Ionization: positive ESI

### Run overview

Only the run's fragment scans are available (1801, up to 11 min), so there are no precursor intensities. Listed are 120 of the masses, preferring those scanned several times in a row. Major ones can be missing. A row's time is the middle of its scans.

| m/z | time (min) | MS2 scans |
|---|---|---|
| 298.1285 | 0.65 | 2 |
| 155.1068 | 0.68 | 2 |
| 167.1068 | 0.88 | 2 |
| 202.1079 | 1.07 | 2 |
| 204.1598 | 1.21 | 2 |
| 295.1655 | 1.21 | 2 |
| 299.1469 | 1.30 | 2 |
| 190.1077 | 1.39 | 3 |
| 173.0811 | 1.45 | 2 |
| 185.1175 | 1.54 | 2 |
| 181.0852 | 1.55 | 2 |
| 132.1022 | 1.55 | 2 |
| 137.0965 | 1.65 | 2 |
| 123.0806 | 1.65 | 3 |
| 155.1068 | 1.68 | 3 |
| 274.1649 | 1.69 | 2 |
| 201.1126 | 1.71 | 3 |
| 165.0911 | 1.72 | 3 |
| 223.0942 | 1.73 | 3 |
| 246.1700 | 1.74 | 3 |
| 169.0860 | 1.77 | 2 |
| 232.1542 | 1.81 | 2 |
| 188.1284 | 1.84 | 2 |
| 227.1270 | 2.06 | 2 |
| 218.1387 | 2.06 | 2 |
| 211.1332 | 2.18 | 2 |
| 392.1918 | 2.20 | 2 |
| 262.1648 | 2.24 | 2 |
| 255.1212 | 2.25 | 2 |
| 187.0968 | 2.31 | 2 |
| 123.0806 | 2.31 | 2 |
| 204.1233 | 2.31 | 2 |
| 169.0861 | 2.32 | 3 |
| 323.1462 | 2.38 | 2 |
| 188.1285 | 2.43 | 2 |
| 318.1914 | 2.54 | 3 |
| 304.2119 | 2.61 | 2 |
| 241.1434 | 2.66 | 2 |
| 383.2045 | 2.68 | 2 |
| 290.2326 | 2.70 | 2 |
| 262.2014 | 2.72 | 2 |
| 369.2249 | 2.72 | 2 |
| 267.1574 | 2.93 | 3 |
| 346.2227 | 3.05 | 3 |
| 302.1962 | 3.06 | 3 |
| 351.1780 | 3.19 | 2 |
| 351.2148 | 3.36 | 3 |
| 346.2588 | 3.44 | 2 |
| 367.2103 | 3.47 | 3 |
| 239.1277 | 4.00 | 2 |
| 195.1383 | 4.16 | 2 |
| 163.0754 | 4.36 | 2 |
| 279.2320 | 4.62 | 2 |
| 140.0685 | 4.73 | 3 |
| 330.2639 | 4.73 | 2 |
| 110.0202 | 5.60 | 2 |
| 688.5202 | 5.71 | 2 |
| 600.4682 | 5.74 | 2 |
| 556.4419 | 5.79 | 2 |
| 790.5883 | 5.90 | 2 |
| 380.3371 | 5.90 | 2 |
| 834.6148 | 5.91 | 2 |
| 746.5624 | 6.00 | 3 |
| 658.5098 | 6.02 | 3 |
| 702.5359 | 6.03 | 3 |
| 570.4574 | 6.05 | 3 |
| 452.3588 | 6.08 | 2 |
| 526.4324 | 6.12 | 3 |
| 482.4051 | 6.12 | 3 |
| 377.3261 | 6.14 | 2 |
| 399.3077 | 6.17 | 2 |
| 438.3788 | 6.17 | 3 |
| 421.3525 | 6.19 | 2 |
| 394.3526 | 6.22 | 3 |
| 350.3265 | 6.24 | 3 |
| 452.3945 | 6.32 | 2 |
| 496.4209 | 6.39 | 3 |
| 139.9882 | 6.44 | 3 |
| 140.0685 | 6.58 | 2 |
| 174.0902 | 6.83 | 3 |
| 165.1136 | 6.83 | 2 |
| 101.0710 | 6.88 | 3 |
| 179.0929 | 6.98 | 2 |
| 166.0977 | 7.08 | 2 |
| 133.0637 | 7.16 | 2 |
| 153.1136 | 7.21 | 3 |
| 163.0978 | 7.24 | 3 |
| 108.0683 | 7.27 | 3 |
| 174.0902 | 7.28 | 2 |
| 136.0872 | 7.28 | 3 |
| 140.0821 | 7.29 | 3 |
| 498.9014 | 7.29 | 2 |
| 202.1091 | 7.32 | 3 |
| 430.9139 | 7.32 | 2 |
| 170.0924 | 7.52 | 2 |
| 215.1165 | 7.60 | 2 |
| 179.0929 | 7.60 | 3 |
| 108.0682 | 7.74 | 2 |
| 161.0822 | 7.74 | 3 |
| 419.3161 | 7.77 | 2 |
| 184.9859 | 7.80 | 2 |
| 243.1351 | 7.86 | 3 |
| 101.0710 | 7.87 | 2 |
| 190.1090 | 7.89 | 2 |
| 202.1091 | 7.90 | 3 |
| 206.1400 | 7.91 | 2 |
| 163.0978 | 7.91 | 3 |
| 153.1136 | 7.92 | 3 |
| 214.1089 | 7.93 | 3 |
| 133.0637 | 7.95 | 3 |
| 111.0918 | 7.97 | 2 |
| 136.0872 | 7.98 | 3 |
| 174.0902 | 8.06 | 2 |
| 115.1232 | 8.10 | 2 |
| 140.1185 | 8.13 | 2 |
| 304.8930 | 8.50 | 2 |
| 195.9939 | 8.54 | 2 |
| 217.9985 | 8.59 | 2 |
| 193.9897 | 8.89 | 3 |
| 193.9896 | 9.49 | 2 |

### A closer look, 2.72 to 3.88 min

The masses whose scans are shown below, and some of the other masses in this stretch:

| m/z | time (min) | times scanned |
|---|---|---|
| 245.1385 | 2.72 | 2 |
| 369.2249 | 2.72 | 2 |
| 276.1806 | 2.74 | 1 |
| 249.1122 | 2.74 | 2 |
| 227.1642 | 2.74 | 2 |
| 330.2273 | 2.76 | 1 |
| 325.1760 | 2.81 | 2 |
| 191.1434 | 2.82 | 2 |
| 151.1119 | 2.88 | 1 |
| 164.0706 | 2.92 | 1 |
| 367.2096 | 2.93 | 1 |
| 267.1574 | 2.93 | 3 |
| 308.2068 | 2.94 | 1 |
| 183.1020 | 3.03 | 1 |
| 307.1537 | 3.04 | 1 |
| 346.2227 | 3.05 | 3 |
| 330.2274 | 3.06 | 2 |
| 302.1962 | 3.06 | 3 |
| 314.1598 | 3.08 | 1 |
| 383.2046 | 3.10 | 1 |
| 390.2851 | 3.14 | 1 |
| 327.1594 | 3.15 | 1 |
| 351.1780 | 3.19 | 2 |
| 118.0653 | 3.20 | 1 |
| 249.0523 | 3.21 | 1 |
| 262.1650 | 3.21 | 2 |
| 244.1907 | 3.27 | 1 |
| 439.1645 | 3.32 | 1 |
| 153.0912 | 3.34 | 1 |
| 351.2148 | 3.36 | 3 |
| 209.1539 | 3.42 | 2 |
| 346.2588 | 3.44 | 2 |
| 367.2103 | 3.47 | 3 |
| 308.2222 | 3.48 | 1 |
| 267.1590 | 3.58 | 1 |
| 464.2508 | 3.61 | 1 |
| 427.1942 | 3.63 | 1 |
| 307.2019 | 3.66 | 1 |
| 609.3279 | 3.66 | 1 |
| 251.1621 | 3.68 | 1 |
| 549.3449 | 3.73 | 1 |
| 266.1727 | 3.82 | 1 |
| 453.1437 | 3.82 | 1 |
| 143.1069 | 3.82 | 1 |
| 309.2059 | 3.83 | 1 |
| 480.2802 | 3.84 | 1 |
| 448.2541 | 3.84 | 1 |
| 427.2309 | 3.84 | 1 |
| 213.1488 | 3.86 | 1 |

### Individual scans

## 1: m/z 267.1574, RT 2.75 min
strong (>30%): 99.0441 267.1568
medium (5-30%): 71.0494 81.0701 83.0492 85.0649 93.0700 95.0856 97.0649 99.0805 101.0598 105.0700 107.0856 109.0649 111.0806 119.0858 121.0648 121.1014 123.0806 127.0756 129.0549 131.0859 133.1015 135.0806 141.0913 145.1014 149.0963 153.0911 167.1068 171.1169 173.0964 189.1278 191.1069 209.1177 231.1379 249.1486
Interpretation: Best ion formula, uncertain: C13H24NaO4+. This scan alone may not settle the call.
Assigned peaks:
  71.0494 C4H7O+
  81.0701 C6H9+
  83.0492 C5H7O+
  85.0649 C5H9O+
  93.0700 C7H9+
  95.0856 C7H11+
  97.0649 C6H9O+
  99.0441 C5H7O2+
  99.0805 C6H11O+
  101.0598 C5H9O2+
  105.0700 C8H9+
  107.0856 C8H11+
  109.0649 C7H9O+
  111.0806 C7H11O+
  119.0858 C9H11+
  121.0648 C8H9O+
  121.1014 C9H13+
  123.0806 C8H11O+
  127.0756 C7H11O2+
  129.0549 C6H9O3+
  131.0859 C10H11+
  133.1015 C10H13+
  135.0806 C9H11O+
  141.0913 C8H13O2+
  145.1014 C11H13+
  149.0963 C10H13O+
  153.0911 C9H13O2+
  167.1068 C10H15O2+
  171.1169 C13H15+
  189.1278 C13H17O+
  267.1568 C13H24NaO4+ (precursor)

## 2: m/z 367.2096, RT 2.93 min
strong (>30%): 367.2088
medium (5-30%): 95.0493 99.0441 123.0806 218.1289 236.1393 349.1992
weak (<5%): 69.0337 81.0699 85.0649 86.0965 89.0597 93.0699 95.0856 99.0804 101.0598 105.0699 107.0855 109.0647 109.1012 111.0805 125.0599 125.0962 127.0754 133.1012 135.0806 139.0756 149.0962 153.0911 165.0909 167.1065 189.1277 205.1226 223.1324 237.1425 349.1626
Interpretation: Best ion formula, uncertain: C18H32NaO6+.
Assigned peaks:
  69.0337 C4H5O+
  81.0699 C6H9+
  85.0649 C5H9O+
  89.0597 C4H9O2+
  93.0699 C7H9+
  95.0493 C6H7O+
  95.0856 C7H11+
  99.0441 C5H7O2+
  99.0804 C6H11O+
  101.0598 C5H9O2+
  105.0699 C8H9+
  107.0855 C8H11+
  109.0647 C7H9O+
  109.1012 C8H13+
  111.0805 C7H11O+
  123.0806 C8H11O+
  125.0599 C7H9O2+
  125.0962 C8H13O+
  127.0754 C7H11O2+
  133.1012 C10H13+
  135.0806 C9H11O+
  139.0756 C8H11O2+
  149.0962 C10H13O+
  153.0911 C9H13O2+
  165.0909 C10H13O2+
  167.1065 C10H15O2+
  189.1277 C13H17O+
  223.1324 C13H19O3+
  349.1992 C18H30NaO5+ (H2O lost)
  367.2088 C18H32NaO6+ (precursor)

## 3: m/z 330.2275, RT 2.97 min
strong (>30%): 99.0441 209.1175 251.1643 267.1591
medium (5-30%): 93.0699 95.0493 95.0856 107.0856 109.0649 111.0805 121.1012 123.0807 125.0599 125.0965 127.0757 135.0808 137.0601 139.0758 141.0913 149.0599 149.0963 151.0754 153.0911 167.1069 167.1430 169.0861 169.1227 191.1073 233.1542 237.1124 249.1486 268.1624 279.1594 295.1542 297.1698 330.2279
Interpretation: Likely formula C17H28O5 ([M+NH4]+, ion C17H32NO5+).
Ranked candidates for C17H28O5 [M+NH4]+:
  Arteether, CCOC1OC2OC3(C)CCC4C(C)CCC(C1C)C24OO3 (0.22)
  something else (0.78)
Assigned peaks:
  93.0699 C7H9+
  95.0493 C6H7O+
  95.0856 C7H11+
  99.0441 C5H7O2+
  107.0856 C8H11+
  109.0649 C7H9O+
  111.0805 C7H11O+
  121.1012 C9H13+
  123.0807 C8H11O+
  125.0599 C7H9O2+
  125.0965 C8H13O+
  127.0757 C7H11O2+
  135.0808 C9H11O+
  137.0601 C8H9O2+
  139.0758 C8H11O2+
  141.0913 C8H13O2+
  149.0599 C9H9O2+
  149.0963 C10H13O+
  151.0754 C9H11O2+
  153.0911 C9H13O2+
  167.1069 C10H15O2+
  167.1430 C11H19O+
  169.0861 C9H13O3+
  169.1227 C10H17O2+
  233.1542 C15H21O2+
  249.1486 C15H21O3+
  251.1643 C15H23O3+
  267.1591 C15H23O4+
  330.2279 C17H32NO5+ (precursor)

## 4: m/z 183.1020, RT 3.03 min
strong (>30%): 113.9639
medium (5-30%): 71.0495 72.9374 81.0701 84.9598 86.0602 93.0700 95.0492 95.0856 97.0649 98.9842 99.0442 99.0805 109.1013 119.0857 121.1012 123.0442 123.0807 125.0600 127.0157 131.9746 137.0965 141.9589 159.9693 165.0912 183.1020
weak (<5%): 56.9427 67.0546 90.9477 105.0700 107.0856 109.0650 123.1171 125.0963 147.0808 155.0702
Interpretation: Likely formula C10H14O3 ([M+H]+, ion C10H15O3+). Some main peaks are unassigned, so the spectrum may be mixed.

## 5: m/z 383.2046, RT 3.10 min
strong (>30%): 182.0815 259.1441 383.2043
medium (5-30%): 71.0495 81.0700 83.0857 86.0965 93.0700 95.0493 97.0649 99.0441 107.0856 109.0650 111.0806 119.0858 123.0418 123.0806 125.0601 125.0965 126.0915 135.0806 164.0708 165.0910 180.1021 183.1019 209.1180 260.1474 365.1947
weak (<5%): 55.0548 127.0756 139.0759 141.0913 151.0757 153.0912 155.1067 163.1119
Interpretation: By mass alone: 135.0806 C9H11O+, 126.0915 C7H12NO+, 125.0965 C8H13O+, 125.0601 C7H9O2+, 123.0806 C8H11O+, 119.0858 C9H11+, 111.0806 C7H11O+, 109.0650 C7H9O+, 107.0856 C8H11+, 99.0441 C5H7O2+, 97.0649 C6H9O+, 95.0493 C6H7O+, 93.0700 C7H9+, 86.0965 C5H12N+, 83.0857 C6H11+, 81.0700 C6H9+, 71.0495 C4H7O+. Formula: undetermined. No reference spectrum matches.

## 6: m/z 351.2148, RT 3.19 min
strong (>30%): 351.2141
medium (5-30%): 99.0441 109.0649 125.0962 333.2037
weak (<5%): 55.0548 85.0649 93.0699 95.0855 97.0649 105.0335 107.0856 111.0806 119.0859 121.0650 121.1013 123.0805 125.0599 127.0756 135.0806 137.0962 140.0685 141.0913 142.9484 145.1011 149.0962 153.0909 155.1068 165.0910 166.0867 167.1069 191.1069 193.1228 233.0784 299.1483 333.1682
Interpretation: Mass differences fit H2O to 333.2037. By mass alone: 167.1069 C10H15O2+, 155.1068 C9H15O2+, 149.0962 C10H13O+, 145.1011 C11H13+, 141.0913 C8H13O2+, 137.0962 C9H13O+, 135.0806 C9H11O+, 127.0756 C7H11O2+, 125.0962 C8H13O+, 125.0599 C7H9O2+, 123.0805 C8H11O+, 121.1013 C9H13+, 121.0650 C8H9O+, 119.0859 C9H11+, 111.0806 C7H11O+, 109.0649 C7H9O+, 107.0856 C8H11+, 99.0441 C5H7O2+, 97.0649 C6H9O+, 95.0855 C7H11+, 93.0699 C7H9+, 85.0649 C5H9O+, 55.0548 C4H7+. Formula: undetermined. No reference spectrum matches.

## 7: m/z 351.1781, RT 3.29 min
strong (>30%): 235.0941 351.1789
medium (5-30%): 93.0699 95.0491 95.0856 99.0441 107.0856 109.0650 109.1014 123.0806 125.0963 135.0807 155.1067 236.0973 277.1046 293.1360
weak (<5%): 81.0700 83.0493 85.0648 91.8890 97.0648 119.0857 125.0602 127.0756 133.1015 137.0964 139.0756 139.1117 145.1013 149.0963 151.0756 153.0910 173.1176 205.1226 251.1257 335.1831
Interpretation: Likely formula C17H28O6 ([M+Na]+, ion C17H28NaO6+). This scan alone may not settle the call.
Assigned peaks:
  81.0700 C6H9+
  85.0648 C5H9O+
  93.0699 C7H9+
  95.0491 C6H7O+
  95.0856 C7H11+
  99.0441 C5H7O2+
  107.0856 C8H11+
  109.0650 C7H9O+
  109.1014 C8H13+
  119.0857 C9H11+
  123.0806 C8H11O+
  125.0602 C7H9O2+
  125.0963 C8H13O+
  133.1015 C10H13+
  135.0807 C9H11O+
  145.1013 C11H13+
  149.0963 C10H13O+
  151.0756 C9H11O2+
  155.1067 C9H15O2+
  205.1226 C13H17O2+
  235.0941 C11H16NaO4+
  277.1046 C13H18NaO5+ (C4H10O lost)
  293.1360 C14H22NaO5+ (C3H6O lost)
  351.1789 C17H28NaO6+ (precursor)

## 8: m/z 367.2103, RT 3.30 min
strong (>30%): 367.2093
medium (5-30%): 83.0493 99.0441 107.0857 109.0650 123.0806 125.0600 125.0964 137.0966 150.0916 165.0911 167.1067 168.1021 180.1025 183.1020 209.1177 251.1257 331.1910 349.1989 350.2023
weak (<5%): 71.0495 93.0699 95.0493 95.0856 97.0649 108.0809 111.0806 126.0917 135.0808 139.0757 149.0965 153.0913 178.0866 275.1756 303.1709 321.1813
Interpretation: Mass differences fit H2O to 349.1989. By mass alone: 168.1021 C9H14NO2+, 165.0911 C10H13O2+, 153.0913 C9H13O2+, 150.0916 C9H12NO+, 149.0965 C10H13O+, 139.0757 C8H11O2+, 137.0966 C9H13O+, 135.0808 C9H11O+, 126.0917 C7H12NO+, 125.0964 C8H13O+, 125.0600 C7H9O2+, 123.0806 C8H11O+, 111.0806 C7H11O+, 109.0650 C7H9O+, 108.0809 C7H10N+, 107.0857 C8H11+, 99.0441 C5H7O2+, 97.0649 C6H9O+, 95.0856 C7H11+, 95.0493 C6H7O+, 93.0699 C7H9+, 83.0493 C5H7O+, 71.0495 C4H7O+. Formula: undetermined. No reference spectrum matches.

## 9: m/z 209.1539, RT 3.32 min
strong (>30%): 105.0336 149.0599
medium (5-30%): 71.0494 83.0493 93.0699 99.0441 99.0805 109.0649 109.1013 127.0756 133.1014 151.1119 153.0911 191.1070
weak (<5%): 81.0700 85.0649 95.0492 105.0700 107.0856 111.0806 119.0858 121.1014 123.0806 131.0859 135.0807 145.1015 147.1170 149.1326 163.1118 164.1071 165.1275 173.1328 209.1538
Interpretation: Likely formula C13H20O2 ([M+H]+, ion C13H21O2+).
Ranked candidates for C13H20O2 [M+H]+:
  CC(=O)C=CC12OC1(C)CCCC2(C)C (0.12)
  CC1=CC(=O)CC(C)(C)C1C=CC(C)O (0.06)
  something else (0.82)
Assigned peaks:
  71.0494 C4H7O+
  83.0493 C5H7O+
  93.0699 C7H9+
  95.0492 C6H7O+
  99.0441 C5H7O2+
  99.0805 C6H11O+
  105.0336 C7H5O+
  107.0856 C8H11+
  109.0649 C7H9O+
  109.1013 C8H13+
  111.0806 C7H11O+ (C6H10O lost)
  127.0756 C7H11O2+ (C6H10 lost)
  133.1014 C10H13+ (C3H8O2 lost)
  145.1015 C11H13+
  151.1119 C10H15O+ (C3H6O lost)
  153.0911 C9H13O2+ (C4H8 lost)
  165.1275 C11H17O+ (C2H4O lost)
  209.1538 C13H21O2+ (precursor)

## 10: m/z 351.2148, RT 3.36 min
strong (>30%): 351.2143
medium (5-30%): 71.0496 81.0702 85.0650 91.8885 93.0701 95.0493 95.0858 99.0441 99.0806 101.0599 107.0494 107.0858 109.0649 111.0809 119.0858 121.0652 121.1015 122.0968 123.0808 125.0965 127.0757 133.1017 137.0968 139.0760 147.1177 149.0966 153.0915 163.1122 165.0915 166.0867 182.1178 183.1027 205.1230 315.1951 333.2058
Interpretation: Best ion formula, uncertain: C18H32NaO5+.
Assigned peaks:
  71.0496 C4H7O+
  81.0702 C6H9+
  85.0650 C5H9O+
  93.0701 C7H9+
  95.0493 C6H7O+
  95.0858 C7H11+
  99.0441 C5H7O2+
  99.0806 C6H11O+
  101.0599 C5H9O2+
  107.0494 C7H7O+
  107.0858 C8H11+
  109.0649 C7H9O+
  111.0809 C7H11O+
  119.0858 C9H11+
  121.0652 C8H9O+
  121.1015 C9H13+
  123.0808 C8H11O+
  125.0965 C8H13O+
  127.0757 C7H11O2+
  133.1017 C10H13+
  137.0968 C9H13O+
  139.0760 C8H11O2+
  147.1177 C11H15+
  149.0966 C10H13O+
  153.0915 C9H13O2+
  163.1122 C11H15O+
  165.0915 C10H13O2+
  183.1027 C10H15O3+
  351.2143 C18H32NaO5+ (precursor)

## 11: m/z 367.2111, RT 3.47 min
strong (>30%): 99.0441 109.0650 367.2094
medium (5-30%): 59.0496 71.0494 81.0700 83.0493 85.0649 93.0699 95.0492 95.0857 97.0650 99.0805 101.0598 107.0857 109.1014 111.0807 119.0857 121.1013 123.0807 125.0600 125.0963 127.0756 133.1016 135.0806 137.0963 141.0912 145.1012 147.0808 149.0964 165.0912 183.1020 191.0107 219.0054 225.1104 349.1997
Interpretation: Best ion formula, uncertain: C18H32NaO6+.
Assigned peaks:
  59.0496 C3H7O+
  71.0494 C4H7O+
  81.0700 C6H9+
  83.0493 C5H7O+
  85.0649 C5H9O+
  93.0699 C7H9+
  95.0492 C6H7O+
  95.0857 C7H11+
  97.0650 C6H9O+
  99.0441 C5H7O2+
  99.0805 C6H11O+
  101.0598 C5H9O2+
  107.0857 C8H11+
  109.0650 C7H9O+
  109.1014 C8H13+
  111.0807 C7H11O+
  119.0857 C9H11+
  121.1013 C9H13+
  123.0807 C8H11O+
  125.0600 C7H9O2+
  125.0963 C8H13O+
  127.0756 C7H11O2+
  133.1016 C10H13+
  135.0806 C9H11O+
  137.0963 C9H13O+
  141.0912 C8H13O2+
  145.1012 C11H13+
  147.0808 C10H11O+
  149.0964 C10H13O+
  165.0912 C10H13O2+
  183.1020 C10H15O3+
  225.1104 C10H18NaO4+
  349.1997 C18H30NaO5+ (H2O lost)
  367.2094 C18H32NaO6+ (precursor)

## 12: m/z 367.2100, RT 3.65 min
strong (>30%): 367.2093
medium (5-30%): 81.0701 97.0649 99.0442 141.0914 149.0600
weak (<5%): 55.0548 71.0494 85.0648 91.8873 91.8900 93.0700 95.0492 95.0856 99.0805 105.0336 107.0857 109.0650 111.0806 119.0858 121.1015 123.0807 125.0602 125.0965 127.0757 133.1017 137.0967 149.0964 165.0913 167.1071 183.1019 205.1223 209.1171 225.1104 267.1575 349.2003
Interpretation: Best ion formula, uncertain: C18H32NaO6+. Another ion of the same compound would help confirm this.
Assigned peaks:
  55.0548 C4H7+
  71.0494 C4H7O+
  81.0701 C6H9+
  85.0648 C5H9O+
  93.0700 C7H9+
  95.0492 C6H7O+
  95.0856 C7H11+
  97.0649 C6H9O+
  99.0442 C5H7O2+
  99.0805 C6H11O+
  105.0336 C7H5O+
  107.0857 C8H11+
  109.0650 C7H9O+
  111.0806 C7H11O+
  119.0858 C9H11+
  121.1015 C9H13+
  123.0807 C8H11O+
  125.0602 C7H9O2+
  125.0965 C8H13O+
  127.0757 C7H11O2+
  133.1017 C10H13+
  137.0967 C9H13O+
  141.0914 C8H13O2+
  149.0600 C9H9O2+
  149.0964 C10H13O+
  165.0913 C10H13O2+
  167.1071 C10H15O2+
  183.1019 C10H15O3+
  209.1171 C12H17O3+
  225.1104 C10H18NaO4+
  267.1575 C13H24NaO4+
  367.2093 C18H32NaO6+ (precursor)

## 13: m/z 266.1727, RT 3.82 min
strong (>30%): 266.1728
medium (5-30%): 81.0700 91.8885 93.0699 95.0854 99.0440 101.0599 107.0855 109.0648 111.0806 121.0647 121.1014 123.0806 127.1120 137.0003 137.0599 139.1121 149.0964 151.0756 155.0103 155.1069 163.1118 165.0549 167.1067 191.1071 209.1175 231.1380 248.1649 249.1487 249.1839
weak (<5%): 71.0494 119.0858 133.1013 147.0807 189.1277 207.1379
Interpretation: By mass alone: 155.1069 C9H15O2+, 139.1121 C9H15O+, 127.1120 C8H15O+, 111.0806 C7H11O+, 101.0599 C5H9O2+, 99.0440 C5H7O2+, 95.0854 C7H11+, 81.0700 C6H9+, 71.0494 C4H7O+. Formula: undetermined. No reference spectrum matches.

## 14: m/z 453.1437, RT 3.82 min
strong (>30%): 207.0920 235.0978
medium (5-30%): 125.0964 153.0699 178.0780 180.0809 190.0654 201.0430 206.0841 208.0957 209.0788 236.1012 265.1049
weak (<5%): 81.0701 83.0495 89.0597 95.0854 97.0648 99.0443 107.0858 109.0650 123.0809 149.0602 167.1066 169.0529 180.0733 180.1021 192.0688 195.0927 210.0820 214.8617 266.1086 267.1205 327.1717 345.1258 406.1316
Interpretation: Likely formula C22H21ClN6O3 ([M+H]+, ion C22H22ClN6O3+).
Ranked candidates for C22H21ClN6O3 [M+H]+:
  CC(O)CCc1nc(Cl)c(C(=O)O)n1Cc1ccc(-c2ccccc2-c2nn[nH]n2)cc1 (in silico) (0.09)
  CCCC(O)c1nc(Cl)c(C(=O)O)n1Cc1ccc(-c2ccccc2-c2nn[nH]n2)cc1 (in silico) (0.03)
  something else (0.88)
Assigned peaks:
  125.0964 C8H13O+
  153.0699 C12H9+
  180.0809 C13H10N+
  190.0654 C14H8N+
  201.0430 C8H10ClN2O2+
  206.0841 C14H10N2+•
  207.0920 C14H11N2+
  209.0788 C7H9N6O2+
  235.0978 C14H11N4+
  265.1049 C10H13N6O3+

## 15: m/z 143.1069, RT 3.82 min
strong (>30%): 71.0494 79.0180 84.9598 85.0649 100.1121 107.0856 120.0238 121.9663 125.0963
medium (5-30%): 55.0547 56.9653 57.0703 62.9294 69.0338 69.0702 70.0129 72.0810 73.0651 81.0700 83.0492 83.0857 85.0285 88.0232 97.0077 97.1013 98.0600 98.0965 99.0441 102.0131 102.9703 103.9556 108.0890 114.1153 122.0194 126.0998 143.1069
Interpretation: Best ion formula, uncertain: C8H15O2+. Some main peaks are unassigned, so the spectrum may be mixed.

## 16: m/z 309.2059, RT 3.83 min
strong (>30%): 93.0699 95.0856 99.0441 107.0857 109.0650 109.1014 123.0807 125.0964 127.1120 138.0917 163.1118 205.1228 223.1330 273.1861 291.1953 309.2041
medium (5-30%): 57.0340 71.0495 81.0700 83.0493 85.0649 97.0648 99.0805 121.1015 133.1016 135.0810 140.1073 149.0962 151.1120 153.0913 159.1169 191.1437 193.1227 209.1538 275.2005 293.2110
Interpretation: Mass differences fit H2O to 291.1953, 2 H2O to 273.1861. By mass alone: 163.1118 C11H15O+, 159.1169 C12H15+, 153.0913 C9H13O2+, 151.1120 C10H15O+, 149.0962 C10H13O+, 135.0810 C9H11O+, 133.1016 C10H13+, 127.1120 C8H15O+, 125.0964 C8H13O+, 123.0807 C8H11O+, 121.1015 C9H13+, 109.1014 C8H13+, 109.0650 C7H9O+, 107.0857 C8H11+, 99.0805 C6H11O+, 99.0441 C5H7O2+, 97.0648 C6H9O+, 95.0856 C7H11+, 93.0699 C7H9+, 85.0649 C5H9O+, 83.0493 C5H7O+, 81.0700 C6H9+, 71.0495 C4H7O+, 57.0340 C3H5O+. Formula: undetermined. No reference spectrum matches.

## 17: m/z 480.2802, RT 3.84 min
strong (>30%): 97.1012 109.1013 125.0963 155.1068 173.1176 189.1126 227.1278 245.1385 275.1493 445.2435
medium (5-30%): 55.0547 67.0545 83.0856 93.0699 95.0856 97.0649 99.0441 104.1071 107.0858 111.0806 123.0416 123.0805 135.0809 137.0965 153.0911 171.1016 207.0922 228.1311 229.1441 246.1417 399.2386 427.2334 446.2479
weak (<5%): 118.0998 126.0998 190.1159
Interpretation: Best ion formula, uncertain: C22H42NO10+.
Assigned peaks:
  55.0547 C4H7+
  67.0545 C5H7+
  83.0856 C6H11+
  93.0699 C7H9+
  95.0856 C7H11+
  97.0649 C6H9O+
  97.1012 C7H13+
  99.0441 C5H7O2+
  107.0858 C8H11+
  109.1013 C8H13+
  111.0806 C7H11O+
  123.0805 C8H11O+
  125.0963 C8H13O+
  135.0809 C9H11O+
  137.0965 C9H13O+
  153.0911 C9H13O2+
  155.1068 C9H15O2+
  171.1016 C9H15O3+
  173.1176 C9H17O3+
  189.1126 C9H17O4+
  227.1278 C12H19O4+
  229.1441 C12H21O4+
  245.1385 C12H21O5+
  275.1493 C13H23O6+
  399.2386 C21H35O7+
  427.2334 C22H35O8+ (2 H2O + NH3 lost)
  445.2435 C22H37O9+ (H2O + NH3 lost)

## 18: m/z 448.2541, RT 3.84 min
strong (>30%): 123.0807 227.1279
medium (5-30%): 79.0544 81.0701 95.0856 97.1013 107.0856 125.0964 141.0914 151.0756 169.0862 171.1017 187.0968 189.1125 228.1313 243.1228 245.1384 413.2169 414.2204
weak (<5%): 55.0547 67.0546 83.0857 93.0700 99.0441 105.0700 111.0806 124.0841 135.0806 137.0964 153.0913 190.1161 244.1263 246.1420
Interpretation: Best ion formula, uncertain: C21H38NO9+.
Assigned peaks:
  79.0544 C6H7+
  81.0701 C6H9+
  95.0856 C7H11+
  97.1013 C7H13+
  105.0700 C8H9+
  107.0856 C8H11+
  123.0807 C8H11O+
  125.0964 C8H13O+
  141.0914 C8H13O2+
  151.0756 C9H11O2+
  169.0862 C9H13O3+
  171.1017 C9H15O3+
  187.0968 C9H15O4+
  189.1125 C9H17O4+
  227.1279 C12H19O4+
  243.1228 C12H19O5+
  245.1384 C12H21O5+
  413.2169 C21H33O8+ (H2O + NH3 lost)

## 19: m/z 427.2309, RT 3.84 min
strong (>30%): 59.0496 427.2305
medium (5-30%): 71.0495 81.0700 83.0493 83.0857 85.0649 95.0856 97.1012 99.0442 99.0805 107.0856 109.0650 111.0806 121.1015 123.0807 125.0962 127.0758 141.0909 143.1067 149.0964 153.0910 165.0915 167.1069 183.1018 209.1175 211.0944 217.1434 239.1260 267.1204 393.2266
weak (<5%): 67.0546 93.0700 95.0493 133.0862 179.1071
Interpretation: Best ion formula, uncertain: C20H36NaO8+.
Assigned peaks:
  59.0496 C3H7O+
  67.0546 C5H7+
  71.0495 C4H7O+
  81.0700 C6H9+
  83.0493 C5H7O+
  83.0857 C6H11+
  85.0649 C5H9O+
  93.0700 C7H9+
  95.0493 C6H7O+
  95.0856 C7H11+
  97.1012 C7H13+
  99.0442 C5H7O2+
  99.0805 C6H11O+
  107.0856 C8H11+
  109.0650 C7H9O+
  111.0806 C7H11O+
  121.1015 C9H13+
  123.0807 C8H11O+
  125.0962 C8H13O+
  127.0758 C7H11O2+
  133.0862 C6H13O3+
  141.0909 C8H13O2+
  143.1067 C8H15O2+
  149.0964 C10H13O+
  153.0910 C9H13O2+
  165.0915 C10H13O2+
  167.1069 C10H15O2+
  179.1071 C11H15O2+
  183.1018 C10H15O3+
  209.1175 C12H17O3+
  211.0944 C9H16NaO4+
  217.1434 C11H21O4+
  239.1260 C11H20NaO4+
  267.1204 C12H20NaO5+
  427.2305 C20H36NaO8+ (precursor)

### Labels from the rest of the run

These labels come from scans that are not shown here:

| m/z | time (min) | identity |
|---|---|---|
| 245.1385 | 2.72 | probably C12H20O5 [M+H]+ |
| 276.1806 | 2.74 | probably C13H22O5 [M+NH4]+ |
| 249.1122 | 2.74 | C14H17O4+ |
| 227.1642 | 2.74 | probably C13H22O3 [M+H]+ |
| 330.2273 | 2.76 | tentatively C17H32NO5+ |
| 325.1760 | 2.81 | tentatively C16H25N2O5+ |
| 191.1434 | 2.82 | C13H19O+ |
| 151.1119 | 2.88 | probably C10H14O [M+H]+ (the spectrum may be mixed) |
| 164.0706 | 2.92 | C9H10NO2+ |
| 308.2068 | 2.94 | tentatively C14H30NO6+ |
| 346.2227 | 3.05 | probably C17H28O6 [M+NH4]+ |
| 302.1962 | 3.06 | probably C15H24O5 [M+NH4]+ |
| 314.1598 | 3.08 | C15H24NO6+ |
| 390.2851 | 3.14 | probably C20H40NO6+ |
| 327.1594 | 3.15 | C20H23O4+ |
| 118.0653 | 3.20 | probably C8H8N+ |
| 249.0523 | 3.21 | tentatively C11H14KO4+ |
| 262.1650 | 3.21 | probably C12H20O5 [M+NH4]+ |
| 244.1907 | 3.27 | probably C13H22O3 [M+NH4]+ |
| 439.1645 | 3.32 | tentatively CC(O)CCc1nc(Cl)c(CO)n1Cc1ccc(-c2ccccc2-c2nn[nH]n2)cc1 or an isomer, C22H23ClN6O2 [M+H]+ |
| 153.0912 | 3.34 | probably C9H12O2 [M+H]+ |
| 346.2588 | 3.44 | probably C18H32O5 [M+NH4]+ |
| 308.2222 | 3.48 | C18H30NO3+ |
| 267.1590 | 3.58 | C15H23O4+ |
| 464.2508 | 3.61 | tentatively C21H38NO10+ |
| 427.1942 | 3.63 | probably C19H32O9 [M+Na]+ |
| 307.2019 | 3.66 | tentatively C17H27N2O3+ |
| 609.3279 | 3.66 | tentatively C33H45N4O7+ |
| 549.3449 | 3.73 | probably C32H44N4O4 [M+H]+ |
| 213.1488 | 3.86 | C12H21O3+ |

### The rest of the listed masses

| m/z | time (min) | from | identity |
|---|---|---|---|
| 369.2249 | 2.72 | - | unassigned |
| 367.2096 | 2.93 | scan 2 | tentatively C18H32NaO6+ |
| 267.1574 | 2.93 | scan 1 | tentatively C13H24NaO4+ |
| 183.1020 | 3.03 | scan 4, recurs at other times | probably C10H14O3 [M+H]+ (the spectrum may be mixed) (perhaps background, or a peak's tail) |
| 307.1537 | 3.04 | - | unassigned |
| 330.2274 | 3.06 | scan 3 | probably C17H28O5 [M+NH4]+ |
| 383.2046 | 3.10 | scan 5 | unassigned |
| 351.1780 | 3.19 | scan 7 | probably C17H28O6 [M+Na]+ |
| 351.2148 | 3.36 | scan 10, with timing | probably [M+Na]+ of the molecule that gives 346.2588 (C18H32O5) |
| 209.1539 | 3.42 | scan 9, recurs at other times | probably C13H20O2 [M+H]+ (perhaps background, or a peak's tail) |
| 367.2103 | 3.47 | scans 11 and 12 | tentatively C18H32NaO6+ |
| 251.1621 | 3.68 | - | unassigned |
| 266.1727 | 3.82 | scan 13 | unassigned |
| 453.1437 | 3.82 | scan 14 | probably C22H21ClN6O3 [M+H]+ |
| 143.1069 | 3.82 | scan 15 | tentatively C8H15O2+ (the spectrum may be mixed) |
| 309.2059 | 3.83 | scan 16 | unassigned |
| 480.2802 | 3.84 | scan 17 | tentatively C22H42NO10+ |
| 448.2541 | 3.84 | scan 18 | tentatively C21H38NO9+ |
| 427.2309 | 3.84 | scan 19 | tentatively C20H36NaO8+ |

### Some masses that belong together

- At 3.44 min, 2 masses probably come from one molecule, C18H32O5: 346.2588 [M+NH4]+ and 351.2148 [M+Na]+.